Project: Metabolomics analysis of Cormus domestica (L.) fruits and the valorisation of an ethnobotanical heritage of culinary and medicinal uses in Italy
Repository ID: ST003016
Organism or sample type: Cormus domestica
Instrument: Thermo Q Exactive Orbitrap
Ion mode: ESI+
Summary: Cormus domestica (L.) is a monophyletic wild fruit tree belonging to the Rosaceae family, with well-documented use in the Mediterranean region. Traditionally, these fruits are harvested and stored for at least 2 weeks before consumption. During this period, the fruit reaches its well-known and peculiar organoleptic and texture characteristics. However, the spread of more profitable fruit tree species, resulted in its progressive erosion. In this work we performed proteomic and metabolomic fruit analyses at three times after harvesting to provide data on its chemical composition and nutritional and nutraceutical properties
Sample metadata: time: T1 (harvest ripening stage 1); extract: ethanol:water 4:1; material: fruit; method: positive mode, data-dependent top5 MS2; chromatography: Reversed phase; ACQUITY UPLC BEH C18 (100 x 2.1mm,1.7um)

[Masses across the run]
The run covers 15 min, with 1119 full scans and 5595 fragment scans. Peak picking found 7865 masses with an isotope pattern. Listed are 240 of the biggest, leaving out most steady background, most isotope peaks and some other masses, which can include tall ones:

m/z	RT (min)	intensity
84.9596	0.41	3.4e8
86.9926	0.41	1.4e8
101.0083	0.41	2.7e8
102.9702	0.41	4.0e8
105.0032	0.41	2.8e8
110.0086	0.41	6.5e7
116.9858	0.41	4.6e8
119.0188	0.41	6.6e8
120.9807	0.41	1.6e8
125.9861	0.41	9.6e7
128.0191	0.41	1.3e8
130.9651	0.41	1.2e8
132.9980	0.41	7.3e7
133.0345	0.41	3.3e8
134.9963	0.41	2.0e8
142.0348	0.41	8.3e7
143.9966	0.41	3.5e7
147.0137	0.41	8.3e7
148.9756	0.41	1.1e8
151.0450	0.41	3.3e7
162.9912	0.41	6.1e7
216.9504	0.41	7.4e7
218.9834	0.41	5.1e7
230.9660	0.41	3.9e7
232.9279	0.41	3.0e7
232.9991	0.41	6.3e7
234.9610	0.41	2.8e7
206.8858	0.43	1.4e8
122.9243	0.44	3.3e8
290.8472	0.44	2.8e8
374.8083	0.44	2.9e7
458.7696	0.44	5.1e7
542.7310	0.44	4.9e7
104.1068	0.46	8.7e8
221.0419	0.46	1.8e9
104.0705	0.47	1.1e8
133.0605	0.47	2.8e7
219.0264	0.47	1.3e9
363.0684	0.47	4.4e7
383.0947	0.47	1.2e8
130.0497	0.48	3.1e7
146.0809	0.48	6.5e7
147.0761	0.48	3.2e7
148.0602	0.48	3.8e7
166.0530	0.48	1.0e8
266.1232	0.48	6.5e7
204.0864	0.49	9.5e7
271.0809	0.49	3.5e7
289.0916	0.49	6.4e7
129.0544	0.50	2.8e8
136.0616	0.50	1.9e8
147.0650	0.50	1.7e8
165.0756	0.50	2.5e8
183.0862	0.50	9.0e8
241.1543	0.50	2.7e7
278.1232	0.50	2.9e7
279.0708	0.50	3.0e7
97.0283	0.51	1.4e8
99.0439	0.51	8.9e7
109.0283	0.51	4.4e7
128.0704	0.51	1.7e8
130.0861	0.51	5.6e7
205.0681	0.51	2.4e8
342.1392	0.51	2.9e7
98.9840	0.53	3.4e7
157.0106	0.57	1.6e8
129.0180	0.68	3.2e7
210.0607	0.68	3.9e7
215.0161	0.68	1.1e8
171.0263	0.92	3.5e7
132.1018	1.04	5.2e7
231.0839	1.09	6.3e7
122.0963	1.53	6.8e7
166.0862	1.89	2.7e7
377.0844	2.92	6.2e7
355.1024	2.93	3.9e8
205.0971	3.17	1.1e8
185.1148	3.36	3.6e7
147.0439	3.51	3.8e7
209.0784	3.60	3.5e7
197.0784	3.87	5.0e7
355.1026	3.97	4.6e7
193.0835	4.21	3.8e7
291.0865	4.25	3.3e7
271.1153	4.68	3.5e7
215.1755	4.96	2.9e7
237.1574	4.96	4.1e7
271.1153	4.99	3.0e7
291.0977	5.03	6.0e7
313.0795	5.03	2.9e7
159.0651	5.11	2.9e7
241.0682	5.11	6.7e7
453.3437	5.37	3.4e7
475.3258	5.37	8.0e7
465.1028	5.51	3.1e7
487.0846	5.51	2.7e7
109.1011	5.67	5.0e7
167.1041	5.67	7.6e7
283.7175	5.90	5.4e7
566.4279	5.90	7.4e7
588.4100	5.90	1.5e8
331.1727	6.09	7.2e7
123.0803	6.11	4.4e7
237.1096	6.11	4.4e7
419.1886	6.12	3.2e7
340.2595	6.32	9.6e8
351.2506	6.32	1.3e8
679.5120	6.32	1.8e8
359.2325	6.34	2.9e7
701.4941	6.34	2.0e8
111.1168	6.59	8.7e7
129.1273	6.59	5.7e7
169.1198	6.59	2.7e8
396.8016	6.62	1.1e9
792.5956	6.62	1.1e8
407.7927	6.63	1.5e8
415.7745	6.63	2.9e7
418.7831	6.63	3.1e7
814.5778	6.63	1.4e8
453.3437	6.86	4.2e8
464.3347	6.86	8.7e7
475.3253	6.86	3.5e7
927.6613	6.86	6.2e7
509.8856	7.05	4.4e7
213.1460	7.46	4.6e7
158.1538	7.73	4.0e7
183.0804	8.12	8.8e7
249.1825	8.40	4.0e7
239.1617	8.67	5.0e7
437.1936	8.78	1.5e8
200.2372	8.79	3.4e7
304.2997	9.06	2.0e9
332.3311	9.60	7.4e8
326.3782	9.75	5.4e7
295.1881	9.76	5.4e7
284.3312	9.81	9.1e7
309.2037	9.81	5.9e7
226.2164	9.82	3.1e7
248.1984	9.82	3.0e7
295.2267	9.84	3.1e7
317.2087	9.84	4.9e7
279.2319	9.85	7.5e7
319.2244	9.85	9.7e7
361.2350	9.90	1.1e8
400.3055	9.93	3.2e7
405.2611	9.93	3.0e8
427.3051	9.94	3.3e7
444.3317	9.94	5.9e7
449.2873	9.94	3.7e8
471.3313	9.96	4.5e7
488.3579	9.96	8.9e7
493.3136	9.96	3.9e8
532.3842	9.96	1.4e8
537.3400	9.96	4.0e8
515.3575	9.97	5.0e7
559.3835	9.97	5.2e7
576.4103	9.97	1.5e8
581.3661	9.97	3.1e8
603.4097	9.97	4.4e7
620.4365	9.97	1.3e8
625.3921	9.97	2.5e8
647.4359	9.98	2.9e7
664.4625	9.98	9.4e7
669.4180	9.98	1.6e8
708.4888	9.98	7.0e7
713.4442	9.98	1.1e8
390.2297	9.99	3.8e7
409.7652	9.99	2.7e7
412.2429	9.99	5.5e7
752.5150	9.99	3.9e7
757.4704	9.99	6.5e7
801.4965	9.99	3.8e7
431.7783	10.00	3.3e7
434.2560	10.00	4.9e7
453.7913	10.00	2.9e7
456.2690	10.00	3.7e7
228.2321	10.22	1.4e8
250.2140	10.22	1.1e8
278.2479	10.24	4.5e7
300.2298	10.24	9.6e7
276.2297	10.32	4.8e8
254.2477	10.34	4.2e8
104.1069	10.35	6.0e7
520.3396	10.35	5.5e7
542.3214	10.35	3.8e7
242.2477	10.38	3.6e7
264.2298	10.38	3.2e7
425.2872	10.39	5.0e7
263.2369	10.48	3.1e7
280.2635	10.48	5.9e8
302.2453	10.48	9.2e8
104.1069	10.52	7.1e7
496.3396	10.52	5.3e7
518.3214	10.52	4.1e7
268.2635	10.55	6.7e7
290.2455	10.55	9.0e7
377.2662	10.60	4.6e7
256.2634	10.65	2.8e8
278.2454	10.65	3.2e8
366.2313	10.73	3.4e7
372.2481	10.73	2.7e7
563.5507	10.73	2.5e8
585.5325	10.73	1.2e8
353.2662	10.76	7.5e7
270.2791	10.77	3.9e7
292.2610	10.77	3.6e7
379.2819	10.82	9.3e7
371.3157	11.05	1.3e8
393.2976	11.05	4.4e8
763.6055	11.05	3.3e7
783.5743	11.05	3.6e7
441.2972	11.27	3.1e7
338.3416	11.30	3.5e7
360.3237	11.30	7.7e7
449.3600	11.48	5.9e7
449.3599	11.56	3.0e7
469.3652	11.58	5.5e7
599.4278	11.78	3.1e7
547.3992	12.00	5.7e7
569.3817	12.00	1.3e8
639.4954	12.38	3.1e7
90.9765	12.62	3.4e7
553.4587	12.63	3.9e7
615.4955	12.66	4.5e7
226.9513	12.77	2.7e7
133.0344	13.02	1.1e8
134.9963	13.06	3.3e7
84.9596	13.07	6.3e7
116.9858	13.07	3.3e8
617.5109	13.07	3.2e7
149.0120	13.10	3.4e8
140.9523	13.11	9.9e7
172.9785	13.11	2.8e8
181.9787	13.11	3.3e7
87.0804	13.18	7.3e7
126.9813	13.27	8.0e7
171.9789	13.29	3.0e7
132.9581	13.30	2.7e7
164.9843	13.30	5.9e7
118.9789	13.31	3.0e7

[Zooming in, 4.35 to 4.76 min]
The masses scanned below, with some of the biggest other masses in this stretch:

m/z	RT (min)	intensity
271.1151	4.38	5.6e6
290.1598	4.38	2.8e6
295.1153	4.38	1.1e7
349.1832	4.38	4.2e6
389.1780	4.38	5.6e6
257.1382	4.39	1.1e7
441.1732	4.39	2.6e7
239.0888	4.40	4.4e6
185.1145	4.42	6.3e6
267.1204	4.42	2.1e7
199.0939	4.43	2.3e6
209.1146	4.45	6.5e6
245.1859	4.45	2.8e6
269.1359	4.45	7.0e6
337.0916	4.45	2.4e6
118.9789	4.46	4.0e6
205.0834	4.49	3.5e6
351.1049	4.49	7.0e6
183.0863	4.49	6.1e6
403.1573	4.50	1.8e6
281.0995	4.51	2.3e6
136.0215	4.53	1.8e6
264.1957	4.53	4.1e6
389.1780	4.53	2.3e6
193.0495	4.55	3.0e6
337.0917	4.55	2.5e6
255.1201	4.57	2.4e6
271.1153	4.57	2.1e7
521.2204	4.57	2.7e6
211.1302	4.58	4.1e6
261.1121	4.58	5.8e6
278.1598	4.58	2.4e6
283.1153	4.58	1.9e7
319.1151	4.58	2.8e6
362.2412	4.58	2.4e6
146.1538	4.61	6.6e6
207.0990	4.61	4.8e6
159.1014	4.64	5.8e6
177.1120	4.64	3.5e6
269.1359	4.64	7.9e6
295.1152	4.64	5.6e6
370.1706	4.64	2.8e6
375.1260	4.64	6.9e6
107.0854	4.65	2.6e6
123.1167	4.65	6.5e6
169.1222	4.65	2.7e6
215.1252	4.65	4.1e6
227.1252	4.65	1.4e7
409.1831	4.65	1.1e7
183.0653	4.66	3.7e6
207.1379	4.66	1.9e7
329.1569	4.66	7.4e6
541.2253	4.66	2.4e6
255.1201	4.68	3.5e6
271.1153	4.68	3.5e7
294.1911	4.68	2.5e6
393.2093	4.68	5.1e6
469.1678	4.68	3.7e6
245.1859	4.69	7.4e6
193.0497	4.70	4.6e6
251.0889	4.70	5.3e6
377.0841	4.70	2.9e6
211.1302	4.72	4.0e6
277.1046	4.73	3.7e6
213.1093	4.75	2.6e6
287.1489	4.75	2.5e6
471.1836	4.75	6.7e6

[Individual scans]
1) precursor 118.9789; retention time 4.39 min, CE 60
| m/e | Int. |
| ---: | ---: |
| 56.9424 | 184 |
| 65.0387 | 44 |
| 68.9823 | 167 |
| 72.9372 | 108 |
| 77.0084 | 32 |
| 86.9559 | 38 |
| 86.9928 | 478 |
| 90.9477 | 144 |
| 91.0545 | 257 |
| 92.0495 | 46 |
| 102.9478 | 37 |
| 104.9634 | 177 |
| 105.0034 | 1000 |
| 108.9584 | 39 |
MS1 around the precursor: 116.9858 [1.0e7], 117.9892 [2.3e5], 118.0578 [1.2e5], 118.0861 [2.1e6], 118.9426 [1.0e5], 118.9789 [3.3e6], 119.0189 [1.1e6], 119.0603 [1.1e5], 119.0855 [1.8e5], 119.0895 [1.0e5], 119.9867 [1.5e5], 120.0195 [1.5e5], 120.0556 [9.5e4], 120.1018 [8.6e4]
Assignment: Mass differences fit C2H4 to 90.9477, C2H6O to 72.9372.

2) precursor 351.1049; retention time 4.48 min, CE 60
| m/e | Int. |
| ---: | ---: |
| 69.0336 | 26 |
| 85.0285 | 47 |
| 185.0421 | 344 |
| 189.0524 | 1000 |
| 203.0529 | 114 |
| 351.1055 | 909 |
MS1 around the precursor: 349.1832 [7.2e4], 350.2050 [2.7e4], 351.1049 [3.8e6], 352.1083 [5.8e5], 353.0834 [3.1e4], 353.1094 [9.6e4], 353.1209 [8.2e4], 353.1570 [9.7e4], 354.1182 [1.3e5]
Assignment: Likely formula C15H20O8 ([M+Na]+, ion C15H20NaO8+).

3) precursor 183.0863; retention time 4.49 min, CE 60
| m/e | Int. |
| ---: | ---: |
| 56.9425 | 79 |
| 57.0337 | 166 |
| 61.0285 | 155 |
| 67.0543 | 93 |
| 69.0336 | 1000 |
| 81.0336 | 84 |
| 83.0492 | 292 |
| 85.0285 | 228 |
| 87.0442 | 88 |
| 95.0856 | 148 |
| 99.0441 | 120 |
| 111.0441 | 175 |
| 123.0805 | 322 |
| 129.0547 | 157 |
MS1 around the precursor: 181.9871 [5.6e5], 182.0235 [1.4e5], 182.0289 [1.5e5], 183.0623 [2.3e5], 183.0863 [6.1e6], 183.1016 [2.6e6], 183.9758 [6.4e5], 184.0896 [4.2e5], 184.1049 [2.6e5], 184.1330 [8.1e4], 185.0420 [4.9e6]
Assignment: Mass differences fit 3 H2O to 129.0547. Likely Mannitol, OCC(O)C(O)C(O)C(O)CO or a close isomer (C6H14O6, [M+H]+).

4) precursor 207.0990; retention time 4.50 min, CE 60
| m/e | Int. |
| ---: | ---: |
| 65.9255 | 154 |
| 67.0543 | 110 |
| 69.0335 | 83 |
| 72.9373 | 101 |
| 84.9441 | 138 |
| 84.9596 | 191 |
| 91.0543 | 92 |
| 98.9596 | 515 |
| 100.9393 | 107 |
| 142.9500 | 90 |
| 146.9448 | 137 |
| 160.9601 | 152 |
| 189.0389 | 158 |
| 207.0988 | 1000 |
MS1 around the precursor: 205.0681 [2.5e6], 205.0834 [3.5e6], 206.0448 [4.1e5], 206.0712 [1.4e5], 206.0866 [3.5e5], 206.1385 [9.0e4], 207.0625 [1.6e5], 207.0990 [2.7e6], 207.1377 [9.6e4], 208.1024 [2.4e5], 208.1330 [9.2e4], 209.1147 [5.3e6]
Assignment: Ion formula probably C10H16NaO3+. This scan alone may not settle the call. Much of the strong signal is not assigned to this ion.

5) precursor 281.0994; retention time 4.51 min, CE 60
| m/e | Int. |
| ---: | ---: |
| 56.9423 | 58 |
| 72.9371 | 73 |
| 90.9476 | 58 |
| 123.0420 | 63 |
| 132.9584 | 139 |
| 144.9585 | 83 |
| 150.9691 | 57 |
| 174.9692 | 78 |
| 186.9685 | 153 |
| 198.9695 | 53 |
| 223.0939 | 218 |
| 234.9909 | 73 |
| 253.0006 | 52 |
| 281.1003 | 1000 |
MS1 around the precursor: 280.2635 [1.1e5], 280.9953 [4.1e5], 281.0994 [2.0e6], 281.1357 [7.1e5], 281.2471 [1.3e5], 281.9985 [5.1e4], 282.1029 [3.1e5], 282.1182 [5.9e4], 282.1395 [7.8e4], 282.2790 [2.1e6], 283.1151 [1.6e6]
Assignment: Likely formula C12H18O6 ([M+Na]+, ion C12H18NaO6+).

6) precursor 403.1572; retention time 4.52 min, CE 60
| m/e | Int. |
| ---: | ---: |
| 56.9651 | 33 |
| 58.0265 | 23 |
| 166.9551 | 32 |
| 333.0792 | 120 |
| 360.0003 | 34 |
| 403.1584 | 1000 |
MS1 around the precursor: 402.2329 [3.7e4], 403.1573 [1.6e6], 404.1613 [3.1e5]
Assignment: Ion formula probably C16H28NaO10+.

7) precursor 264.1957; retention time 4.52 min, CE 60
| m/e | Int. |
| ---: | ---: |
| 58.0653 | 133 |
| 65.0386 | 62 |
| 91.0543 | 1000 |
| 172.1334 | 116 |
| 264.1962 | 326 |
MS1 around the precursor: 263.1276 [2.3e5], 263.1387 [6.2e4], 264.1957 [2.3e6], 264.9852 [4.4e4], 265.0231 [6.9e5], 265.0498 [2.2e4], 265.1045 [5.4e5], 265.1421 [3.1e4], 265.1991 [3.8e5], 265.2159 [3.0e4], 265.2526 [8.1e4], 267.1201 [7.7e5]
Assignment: Likely formula C16H26NO2 ([M]+, ion C16H26NO2+).
Possible structures for C16H26NO2 [M]+ (probability): C[N+](C)(CCCCCCC(=O)O)Cc1ccccc1 (in silico), p=0.18 | none of these, p=0.82

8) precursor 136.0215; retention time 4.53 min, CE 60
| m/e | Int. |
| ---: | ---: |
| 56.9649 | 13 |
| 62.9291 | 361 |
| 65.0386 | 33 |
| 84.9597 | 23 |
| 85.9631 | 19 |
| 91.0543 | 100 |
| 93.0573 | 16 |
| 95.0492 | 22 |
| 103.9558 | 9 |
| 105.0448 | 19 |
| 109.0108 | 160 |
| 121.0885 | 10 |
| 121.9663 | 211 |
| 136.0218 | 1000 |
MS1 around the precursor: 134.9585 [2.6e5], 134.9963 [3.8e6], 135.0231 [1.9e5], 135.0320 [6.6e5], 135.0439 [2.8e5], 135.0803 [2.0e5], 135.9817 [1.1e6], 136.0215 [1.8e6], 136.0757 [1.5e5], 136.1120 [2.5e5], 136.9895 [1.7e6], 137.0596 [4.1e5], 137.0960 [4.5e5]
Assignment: Mass differences fit HCN to 109.0108. Ion formula probably C7H6NS+. The spectrum may be mixed.

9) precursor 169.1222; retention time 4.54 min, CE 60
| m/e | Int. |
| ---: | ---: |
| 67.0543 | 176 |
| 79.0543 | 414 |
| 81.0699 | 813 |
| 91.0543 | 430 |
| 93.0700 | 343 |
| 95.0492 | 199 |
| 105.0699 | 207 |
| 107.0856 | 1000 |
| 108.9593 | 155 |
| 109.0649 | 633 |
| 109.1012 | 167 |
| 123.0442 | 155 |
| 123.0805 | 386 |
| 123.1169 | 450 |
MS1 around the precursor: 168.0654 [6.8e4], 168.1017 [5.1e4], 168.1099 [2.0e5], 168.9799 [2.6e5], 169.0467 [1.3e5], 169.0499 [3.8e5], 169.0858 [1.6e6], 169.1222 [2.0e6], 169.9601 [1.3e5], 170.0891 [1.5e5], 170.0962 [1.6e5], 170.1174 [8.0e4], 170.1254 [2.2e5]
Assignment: Mass differences fit CH2O2 to 123.1169, C2H6O to 123.0805. Fragments with one fitting formula: 123.1169 C9H15+, 109.0649 C7H9O+, 107.0856 C8H11+, 81.0699 C6H9+, 79.0543 C6H7+. The spectrum may be mixed.

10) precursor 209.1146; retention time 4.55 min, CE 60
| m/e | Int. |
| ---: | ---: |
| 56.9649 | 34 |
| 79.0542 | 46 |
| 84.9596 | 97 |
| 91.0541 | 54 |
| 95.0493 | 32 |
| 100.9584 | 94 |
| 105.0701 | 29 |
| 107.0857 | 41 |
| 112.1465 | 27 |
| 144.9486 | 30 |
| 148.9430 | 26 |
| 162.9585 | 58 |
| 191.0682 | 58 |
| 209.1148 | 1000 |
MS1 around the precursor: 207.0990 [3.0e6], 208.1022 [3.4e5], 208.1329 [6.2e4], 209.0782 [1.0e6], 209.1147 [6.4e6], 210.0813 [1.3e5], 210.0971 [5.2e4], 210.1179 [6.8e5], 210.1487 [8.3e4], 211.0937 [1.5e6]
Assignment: Ion formula probably C10H18NaO3+.

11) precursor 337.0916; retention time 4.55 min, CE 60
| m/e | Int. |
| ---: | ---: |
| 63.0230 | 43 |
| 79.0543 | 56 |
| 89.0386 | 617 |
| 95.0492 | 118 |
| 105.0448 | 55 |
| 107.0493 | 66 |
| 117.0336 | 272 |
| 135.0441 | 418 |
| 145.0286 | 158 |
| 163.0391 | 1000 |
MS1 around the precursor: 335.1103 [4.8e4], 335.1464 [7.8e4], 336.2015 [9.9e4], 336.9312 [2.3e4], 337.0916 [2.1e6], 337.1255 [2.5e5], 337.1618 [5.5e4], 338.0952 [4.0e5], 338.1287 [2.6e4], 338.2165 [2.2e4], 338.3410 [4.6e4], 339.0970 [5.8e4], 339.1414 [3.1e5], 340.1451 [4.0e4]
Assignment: Composition C16H17O8+; not identified further.

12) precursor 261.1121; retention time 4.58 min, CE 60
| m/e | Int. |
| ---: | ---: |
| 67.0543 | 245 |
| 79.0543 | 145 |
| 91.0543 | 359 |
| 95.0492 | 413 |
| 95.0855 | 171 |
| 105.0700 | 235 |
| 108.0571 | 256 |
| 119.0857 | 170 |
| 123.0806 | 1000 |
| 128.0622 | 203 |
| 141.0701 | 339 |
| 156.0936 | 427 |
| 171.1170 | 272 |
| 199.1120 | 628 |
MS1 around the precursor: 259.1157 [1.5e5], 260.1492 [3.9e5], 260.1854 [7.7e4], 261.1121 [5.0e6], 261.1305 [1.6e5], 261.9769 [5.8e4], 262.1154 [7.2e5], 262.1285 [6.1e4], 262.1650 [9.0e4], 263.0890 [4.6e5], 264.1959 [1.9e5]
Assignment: Composition C15H17O4+; not identified further.

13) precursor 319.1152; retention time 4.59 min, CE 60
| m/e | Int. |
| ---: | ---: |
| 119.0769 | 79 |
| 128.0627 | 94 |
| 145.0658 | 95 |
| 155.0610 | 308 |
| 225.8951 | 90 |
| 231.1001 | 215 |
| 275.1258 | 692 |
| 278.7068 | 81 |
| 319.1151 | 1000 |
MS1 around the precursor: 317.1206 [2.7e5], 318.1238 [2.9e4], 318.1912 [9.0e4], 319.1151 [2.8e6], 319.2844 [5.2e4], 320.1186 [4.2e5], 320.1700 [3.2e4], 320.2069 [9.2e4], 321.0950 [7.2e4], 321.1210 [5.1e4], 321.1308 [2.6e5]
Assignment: Mass differences fit CO2 to 275.1258. Fragments with one fitting formula: 155.0610 C10H7N2+.

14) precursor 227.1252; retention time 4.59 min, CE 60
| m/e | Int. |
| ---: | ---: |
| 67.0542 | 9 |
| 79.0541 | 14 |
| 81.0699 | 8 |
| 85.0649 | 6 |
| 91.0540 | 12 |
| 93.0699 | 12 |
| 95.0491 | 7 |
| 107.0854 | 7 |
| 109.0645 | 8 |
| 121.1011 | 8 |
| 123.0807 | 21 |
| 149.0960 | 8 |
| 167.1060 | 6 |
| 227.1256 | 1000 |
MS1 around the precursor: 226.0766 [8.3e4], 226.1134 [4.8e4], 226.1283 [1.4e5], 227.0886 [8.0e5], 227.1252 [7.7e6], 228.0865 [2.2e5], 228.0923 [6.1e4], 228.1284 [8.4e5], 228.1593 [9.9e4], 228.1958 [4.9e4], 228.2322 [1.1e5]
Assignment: Likely formula C10H20O4 ([M+Na]+, ion C10H20NaO4+).

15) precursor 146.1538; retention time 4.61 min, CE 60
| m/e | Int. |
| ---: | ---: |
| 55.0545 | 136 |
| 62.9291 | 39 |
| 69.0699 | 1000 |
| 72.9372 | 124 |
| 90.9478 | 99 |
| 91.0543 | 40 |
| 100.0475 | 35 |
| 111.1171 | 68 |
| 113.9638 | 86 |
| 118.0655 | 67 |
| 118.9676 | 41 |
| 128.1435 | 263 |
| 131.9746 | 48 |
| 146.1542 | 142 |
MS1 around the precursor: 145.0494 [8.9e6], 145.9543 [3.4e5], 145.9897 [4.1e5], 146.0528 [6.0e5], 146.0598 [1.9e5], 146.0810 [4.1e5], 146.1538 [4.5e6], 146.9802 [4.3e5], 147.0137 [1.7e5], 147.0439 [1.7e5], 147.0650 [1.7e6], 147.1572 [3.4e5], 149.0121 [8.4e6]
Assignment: Likely formula C8H19NO ([M+H]+, ion C8H20NO+).
Possible structures for C8H19NO [M+H]+ (probability): heptaminol, CC(N)CCCC(C)(C)O, p=0.35 | 8-aminooctan-2-ol, CC(O)CCCCCCN, p=0.21 | 8-aminooctan-3-ol, CCC(O)CCCCCN, p=0.14 | 4-aminooctan-2-ol, CCCCC(N)CC(C)O, p=0.03 | 1-aminooctan-4-ol, CCCCC(O)CCCN, p=0.03 | none of these, p=0.24

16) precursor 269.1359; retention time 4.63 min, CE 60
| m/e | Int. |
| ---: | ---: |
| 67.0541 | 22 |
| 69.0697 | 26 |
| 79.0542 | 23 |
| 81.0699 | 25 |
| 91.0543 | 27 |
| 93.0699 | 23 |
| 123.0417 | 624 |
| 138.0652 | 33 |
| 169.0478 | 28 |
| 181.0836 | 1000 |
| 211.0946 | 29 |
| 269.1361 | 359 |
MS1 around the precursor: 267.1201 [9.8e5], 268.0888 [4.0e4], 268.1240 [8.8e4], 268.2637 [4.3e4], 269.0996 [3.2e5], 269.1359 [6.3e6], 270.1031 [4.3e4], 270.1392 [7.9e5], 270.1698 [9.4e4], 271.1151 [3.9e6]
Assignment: Ion formula probably C12H22NaO5+.

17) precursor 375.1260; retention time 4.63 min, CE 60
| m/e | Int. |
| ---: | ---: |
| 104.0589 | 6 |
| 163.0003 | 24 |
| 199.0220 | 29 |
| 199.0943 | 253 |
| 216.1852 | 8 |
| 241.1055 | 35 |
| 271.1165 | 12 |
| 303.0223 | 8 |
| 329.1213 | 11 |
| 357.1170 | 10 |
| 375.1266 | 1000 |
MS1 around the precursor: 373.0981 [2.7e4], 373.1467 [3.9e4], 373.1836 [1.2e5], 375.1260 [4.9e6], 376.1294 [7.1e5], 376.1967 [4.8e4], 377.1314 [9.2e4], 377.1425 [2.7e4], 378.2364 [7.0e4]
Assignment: Likely formula C14H24O10 ([M+Na]+, ion C14H24NaO10+).

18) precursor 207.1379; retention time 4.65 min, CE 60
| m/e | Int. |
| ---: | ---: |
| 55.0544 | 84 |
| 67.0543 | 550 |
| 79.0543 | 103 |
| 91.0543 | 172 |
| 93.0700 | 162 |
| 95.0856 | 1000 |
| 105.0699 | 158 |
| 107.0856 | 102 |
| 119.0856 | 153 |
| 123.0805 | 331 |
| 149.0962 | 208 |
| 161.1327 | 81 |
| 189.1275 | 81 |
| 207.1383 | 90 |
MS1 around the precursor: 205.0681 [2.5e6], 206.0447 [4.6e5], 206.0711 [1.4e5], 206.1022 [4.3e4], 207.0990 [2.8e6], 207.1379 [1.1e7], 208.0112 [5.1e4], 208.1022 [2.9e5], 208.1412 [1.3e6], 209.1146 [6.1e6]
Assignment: Composition C13H19O2+; not identified further.

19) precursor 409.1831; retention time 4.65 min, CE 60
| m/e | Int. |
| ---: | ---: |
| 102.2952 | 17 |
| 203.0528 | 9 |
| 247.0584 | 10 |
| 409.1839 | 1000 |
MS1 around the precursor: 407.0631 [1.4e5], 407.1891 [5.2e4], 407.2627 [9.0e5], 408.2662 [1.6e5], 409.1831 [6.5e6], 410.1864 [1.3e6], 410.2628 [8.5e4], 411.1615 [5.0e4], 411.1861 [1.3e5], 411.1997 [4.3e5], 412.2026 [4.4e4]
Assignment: Composition C19H30NaO8+; not identified further. This scan alone may not settle the call.
Possible structures for C19H30O8 [M+Na]+ (probability): Macarangioside D, CC(C=CC1C(CO)=CC(=O)CC1(C)C)OC1OC(CO)C(O)C(O)C1O, p=0.07 | CC(=O)C=CC1C2(C)COC1(C)CC(OC1OC(CO)C(O)C(O)C1O)C2, p=0.06 | CC(=O)C=C(O)C1=C(C)CC(OC2OC(CO)C(O)C(O)C2O)CC1(C)C, p=0.04 | CC(=O)C=CC12OC(CC1(C)C)CC2(C)OC1OC(CO)C(O)C(O)C1O, p=0.04 | CC(COC1OC(CO)C(O)C(O)C1O)C(=O)OCCCCC1=CC=CC1, p=0.03 | none of these, p=0.76

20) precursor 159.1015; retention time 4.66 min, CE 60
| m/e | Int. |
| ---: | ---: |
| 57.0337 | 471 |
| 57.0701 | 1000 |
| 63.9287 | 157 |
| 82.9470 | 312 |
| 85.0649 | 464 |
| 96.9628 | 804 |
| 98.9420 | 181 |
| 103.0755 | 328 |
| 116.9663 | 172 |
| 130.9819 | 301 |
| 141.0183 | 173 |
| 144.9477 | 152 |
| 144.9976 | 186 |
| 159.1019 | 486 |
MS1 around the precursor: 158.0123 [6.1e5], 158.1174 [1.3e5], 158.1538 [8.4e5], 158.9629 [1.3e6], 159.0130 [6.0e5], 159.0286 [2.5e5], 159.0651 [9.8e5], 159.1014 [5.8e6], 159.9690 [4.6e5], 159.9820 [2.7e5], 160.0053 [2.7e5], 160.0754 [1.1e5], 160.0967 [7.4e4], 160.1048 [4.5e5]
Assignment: Likely formula C8H14O3 ([M+H]+, ion C8H15O3+).

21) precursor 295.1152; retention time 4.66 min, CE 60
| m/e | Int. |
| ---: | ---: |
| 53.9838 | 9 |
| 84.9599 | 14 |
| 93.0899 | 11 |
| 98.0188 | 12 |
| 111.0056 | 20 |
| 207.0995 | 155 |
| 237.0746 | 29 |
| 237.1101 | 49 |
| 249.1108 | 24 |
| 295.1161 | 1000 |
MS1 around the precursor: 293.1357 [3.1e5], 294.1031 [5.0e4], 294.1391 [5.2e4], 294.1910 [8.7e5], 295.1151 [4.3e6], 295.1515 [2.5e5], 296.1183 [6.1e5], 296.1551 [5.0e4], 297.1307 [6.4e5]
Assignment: Mass differences fit CH2O2 to 249.1108. Likely formula C13H20O6 ([M+Na]+, ion C13H20NaO6+).

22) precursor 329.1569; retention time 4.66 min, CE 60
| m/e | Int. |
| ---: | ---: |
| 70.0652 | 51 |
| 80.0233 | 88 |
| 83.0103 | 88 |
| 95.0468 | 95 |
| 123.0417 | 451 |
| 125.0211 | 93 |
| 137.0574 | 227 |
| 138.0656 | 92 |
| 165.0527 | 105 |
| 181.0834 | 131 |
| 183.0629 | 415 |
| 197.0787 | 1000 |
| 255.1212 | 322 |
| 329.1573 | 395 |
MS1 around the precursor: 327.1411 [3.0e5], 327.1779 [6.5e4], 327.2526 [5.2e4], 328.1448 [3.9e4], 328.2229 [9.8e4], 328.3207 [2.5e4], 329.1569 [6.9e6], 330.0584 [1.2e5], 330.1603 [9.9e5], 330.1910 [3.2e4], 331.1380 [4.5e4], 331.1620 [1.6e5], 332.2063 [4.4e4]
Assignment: Likely formula C14H26O7 ([M+Na]+, ion C14H26NaO7+).

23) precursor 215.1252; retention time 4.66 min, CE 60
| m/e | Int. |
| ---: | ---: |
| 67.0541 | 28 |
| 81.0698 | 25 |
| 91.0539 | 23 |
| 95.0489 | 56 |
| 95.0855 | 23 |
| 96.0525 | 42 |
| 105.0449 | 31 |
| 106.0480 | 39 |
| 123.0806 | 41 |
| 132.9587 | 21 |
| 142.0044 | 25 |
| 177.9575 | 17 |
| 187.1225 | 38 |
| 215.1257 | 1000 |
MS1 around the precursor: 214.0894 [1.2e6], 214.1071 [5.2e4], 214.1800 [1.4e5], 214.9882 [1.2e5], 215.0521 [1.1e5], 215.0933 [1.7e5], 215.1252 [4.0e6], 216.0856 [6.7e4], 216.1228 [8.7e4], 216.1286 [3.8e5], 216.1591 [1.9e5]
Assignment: Fragments with one fitting formula: 105.0449 C6H5N2+.

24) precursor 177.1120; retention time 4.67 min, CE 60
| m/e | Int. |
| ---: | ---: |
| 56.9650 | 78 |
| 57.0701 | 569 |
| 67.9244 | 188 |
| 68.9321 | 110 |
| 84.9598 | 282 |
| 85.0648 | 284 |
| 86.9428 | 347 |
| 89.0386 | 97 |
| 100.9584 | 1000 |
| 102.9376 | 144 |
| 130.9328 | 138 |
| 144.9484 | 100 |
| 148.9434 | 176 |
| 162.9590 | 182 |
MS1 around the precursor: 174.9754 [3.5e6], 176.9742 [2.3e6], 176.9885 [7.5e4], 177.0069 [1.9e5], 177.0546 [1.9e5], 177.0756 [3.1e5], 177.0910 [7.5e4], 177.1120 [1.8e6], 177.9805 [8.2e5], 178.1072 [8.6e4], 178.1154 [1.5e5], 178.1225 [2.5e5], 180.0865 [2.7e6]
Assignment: Likely formula C8H16O4 ([M+H]+, ion C8H17O4+). Much of the strong signal is not assigned to this ion. The spectrum may be mixed.

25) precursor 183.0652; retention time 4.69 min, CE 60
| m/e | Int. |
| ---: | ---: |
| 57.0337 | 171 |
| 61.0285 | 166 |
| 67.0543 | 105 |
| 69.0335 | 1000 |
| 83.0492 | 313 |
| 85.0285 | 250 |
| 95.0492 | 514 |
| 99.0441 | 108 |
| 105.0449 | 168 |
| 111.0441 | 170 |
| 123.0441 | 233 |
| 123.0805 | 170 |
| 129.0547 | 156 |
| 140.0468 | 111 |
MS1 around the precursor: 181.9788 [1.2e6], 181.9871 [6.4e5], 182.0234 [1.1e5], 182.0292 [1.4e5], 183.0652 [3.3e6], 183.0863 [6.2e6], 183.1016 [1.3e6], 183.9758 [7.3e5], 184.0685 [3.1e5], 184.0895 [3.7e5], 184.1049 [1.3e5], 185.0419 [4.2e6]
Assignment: Composition C9H11O4+; not identified further.

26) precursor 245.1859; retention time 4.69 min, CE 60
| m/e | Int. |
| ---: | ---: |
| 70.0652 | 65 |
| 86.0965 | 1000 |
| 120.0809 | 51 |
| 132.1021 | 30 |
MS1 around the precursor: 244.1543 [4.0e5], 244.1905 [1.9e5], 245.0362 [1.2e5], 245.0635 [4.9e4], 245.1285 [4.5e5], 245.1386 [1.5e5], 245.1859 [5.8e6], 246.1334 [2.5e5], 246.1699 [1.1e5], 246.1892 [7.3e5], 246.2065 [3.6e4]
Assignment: Tentatively H-Leu-Ile-OH, CCC(C)C(NC(=O)C(N)CC(C)C)C(=O)O or a related isomer (C12H24N2O3, [M+H]+).

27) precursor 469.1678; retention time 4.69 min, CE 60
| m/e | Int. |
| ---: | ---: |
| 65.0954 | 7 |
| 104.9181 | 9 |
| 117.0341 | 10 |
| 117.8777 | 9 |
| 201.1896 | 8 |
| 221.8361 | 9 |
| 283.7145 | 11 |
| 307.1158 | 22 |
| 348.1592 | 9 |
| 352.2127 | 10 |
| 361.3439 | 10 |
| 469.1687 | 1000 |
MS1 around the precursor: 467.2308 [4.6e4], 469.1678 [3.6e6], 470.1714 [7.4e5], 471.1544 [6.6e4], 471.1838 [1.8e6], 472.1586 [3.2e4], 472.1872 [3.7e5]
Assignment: Mass differences fit C6H10O5 to 307.1158. Ion formula probably C20H30NaO11+.

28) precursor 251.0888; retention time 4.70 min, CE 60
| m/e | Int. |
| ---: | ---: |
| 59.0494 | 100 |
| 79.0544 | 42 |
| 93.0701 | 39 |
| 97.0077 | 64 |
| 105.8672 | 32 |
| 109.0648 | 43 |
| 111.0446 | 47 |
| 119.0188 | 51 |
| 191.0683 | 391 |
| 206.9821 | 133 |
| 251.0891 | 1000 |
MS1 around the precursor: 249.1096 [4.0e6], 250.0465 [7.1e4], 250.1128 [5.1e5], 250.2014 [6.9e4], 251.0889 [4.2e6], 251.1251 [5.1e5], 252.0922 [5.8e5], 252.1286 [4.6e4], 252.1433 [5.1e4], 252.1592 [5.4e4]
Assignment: Composition C11H16NaO5+; not identified further. Another ion of the same compound would help confirm this.

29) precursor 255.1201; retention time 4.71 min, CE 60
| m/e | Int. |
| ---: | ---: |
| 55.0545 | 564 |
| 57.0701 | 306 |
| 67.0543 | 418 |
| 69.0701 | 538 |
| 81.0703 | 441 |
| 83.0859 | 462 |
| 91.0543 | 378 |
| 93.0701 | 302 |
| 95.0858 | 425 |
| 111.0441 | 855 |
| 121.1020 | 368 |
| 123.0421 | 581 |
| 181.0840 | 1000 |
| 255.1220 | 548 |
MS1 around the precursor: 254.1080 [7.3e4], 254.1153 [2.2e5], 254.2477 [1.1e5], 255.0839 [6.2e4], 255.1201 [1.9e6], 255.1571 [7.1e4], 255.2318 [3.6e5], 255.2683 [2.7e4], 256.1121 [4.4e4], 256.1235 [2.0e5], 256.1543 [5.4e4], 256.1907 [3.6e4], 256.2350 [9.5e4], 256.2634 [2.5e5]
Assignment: Composition C11H20NaO5+; not identified further. Another ion of the same compound would help confirm this.

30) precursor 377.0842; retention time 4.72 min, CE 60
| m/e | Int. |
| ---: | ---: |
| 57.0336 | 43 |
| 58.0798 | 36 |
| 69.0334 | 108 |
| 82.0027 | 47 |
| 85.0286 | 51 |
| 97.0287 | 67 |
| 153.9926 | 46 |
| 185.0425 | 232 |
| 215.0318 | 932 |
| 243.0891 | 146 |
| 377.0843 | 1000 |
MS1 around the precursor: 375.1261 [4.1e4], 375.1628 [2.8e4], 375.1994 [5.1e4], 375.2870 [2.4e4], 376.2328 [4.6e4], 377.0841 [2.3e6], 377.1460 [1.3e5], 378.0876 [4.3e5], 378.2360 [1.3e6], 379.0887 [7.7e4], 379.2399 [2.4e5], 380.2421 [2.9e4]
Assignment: Likely formula C16H18O9 ([M+Na]+, ion C16H18NaO9+).

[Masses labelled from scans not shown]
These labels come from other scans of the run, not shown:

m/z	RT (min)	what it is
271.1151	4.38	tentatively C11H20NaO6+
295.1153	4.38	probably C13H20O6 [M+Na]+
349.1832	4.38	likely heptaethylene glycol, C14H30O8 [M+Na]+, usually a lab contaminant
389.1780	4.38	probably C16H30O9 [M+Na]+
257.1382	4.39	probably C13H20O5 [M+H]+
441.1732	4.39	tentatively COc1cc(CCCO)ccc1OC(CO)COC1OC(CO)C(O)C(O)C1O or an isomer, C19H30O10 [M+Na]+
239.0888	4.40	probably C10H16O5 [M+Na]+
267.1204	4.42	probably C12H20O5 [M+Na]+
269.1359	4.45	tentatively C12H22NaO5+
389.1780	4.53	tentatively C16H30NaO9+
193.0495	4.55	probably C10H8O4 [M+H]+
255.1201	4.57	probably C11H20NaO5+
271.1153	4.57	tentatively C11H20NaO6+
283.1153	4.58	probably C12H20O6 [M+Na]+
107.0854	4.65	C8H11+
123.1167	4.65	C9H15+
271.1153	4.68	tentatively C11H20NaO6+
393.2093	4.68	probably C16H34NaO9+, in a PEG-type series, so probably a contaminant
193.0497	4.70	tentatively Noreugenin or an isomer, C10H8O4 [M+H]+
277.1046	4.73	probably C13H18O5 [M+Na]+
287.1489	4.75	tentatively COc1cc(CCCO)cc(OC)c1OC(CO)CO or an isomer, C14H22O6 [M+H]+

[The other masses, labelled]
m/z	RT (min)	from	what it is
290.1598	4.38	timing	probably [M+NH4]+ of the molecule that gives 295.1153 (C13H20O6)
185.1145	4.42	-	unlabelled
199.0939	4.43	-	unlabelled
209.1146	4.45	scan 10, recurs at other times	tentatively C10H18NaO3+ (perhaps background, or a peak's tail)
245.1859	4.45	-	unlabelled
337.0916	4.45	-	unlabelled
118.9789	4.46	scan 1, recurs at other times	unlabelled (perhaps background, or a peak's tail)
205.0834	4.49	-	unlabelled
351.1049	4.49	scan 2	probably C15H20O8 [M+Na]+
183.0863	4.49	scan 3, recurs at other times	likely Mannitol or an isomer, C6H14O6 [M+H]+ (perhaps background, or a peak's tail)
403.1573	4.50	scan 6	tentatively C16H28NaO10+
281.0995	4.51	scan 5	probably C12H18O6 [M+Na]+
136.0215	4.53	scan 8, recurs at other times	tentatively C7H6NS+ (the spectrum may be mixed) (perhaps background, or a peak's tail)
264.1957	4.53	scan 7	probably C16H26NO2 [M]+
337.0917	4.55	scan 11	C16H17O8+
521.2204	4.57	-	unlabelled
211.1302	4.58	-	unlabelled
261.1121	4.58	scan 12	C15H17O4+
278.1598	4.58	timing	probably [M+NH4]+ of the molecule that gives 283.1153 (C12H20O6)
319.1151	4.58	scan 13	unlabelled
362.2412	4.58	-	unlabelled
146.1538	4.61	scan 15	probably C8H19NO [M+H]+
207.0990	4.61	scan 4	tentatively C10H16NaO3+ (the spectrum may be mixed)
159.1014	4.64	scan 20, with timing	probably [M+H-H2O]+ of the molecule that gives 177.1120 (C8H16O4)
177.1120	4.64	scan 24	probably C8H16O4 [M+H]+ (the spectrum may be mixed)
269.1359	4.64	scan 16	tentatively C12H22NaO5+
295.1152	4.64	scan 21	probably C13H20O6 [M+Na]+
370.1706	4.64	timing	probably [M+NH4]+ of the molecule that gives 375.1260 (C14H24O10)
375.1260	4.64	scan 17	probably C14H24O10 [M+Na]+
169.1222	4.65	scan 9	unlabelled
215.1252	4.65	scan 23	unlabelled
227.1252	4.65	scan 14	probably C10H20O4 [M+Na]+
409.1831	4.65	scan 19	probably C19H30NaO8+
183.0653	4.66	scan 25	C9H11O4+
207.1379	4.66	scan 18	C13H19O2+
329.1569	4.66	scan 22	probably C14H26O7 [M+Na]+
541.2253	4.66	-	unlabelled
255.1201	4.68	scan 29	probably C11H20NaO5+
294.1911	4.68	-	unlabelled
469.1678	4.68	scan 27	tentatively C20H30NaO11+
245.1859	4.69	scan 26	tentatively H-Leu-Ile-OH or an isomer, C12H24N2O3 [M+H]+
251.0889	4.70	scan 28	probably C11H16NaO5+
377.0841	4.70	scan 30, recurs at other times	probably C16H18O9 [M+Na]+ (perhaps background, or a peak's tail)
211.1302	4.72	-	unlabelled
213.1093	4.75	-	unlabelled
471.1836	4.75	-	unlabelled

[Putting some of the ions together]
- At 4.38 min, 2 masses probably come from one molecule, C13H20O6: 295.1153 [M+Na]+ and 290.1598 [M+NH4]+.
- At 4.58 min, 2 masses probably come from one molecule, C12H20O6: 283.1153 [M+Na]+ and 278.1598 [M+NH4]+.
- At 4.64 min, 2 masses probably come from one molecule, C14H24O10: 375.1260 [M+Na]+ and 370.1706 [M+NH4]+.
- At 4.64 min, 2 masses probably come from one molecule, C8H16O4: 177.1120 [M+H]+ and 159.1014 [M+H-H2O]+.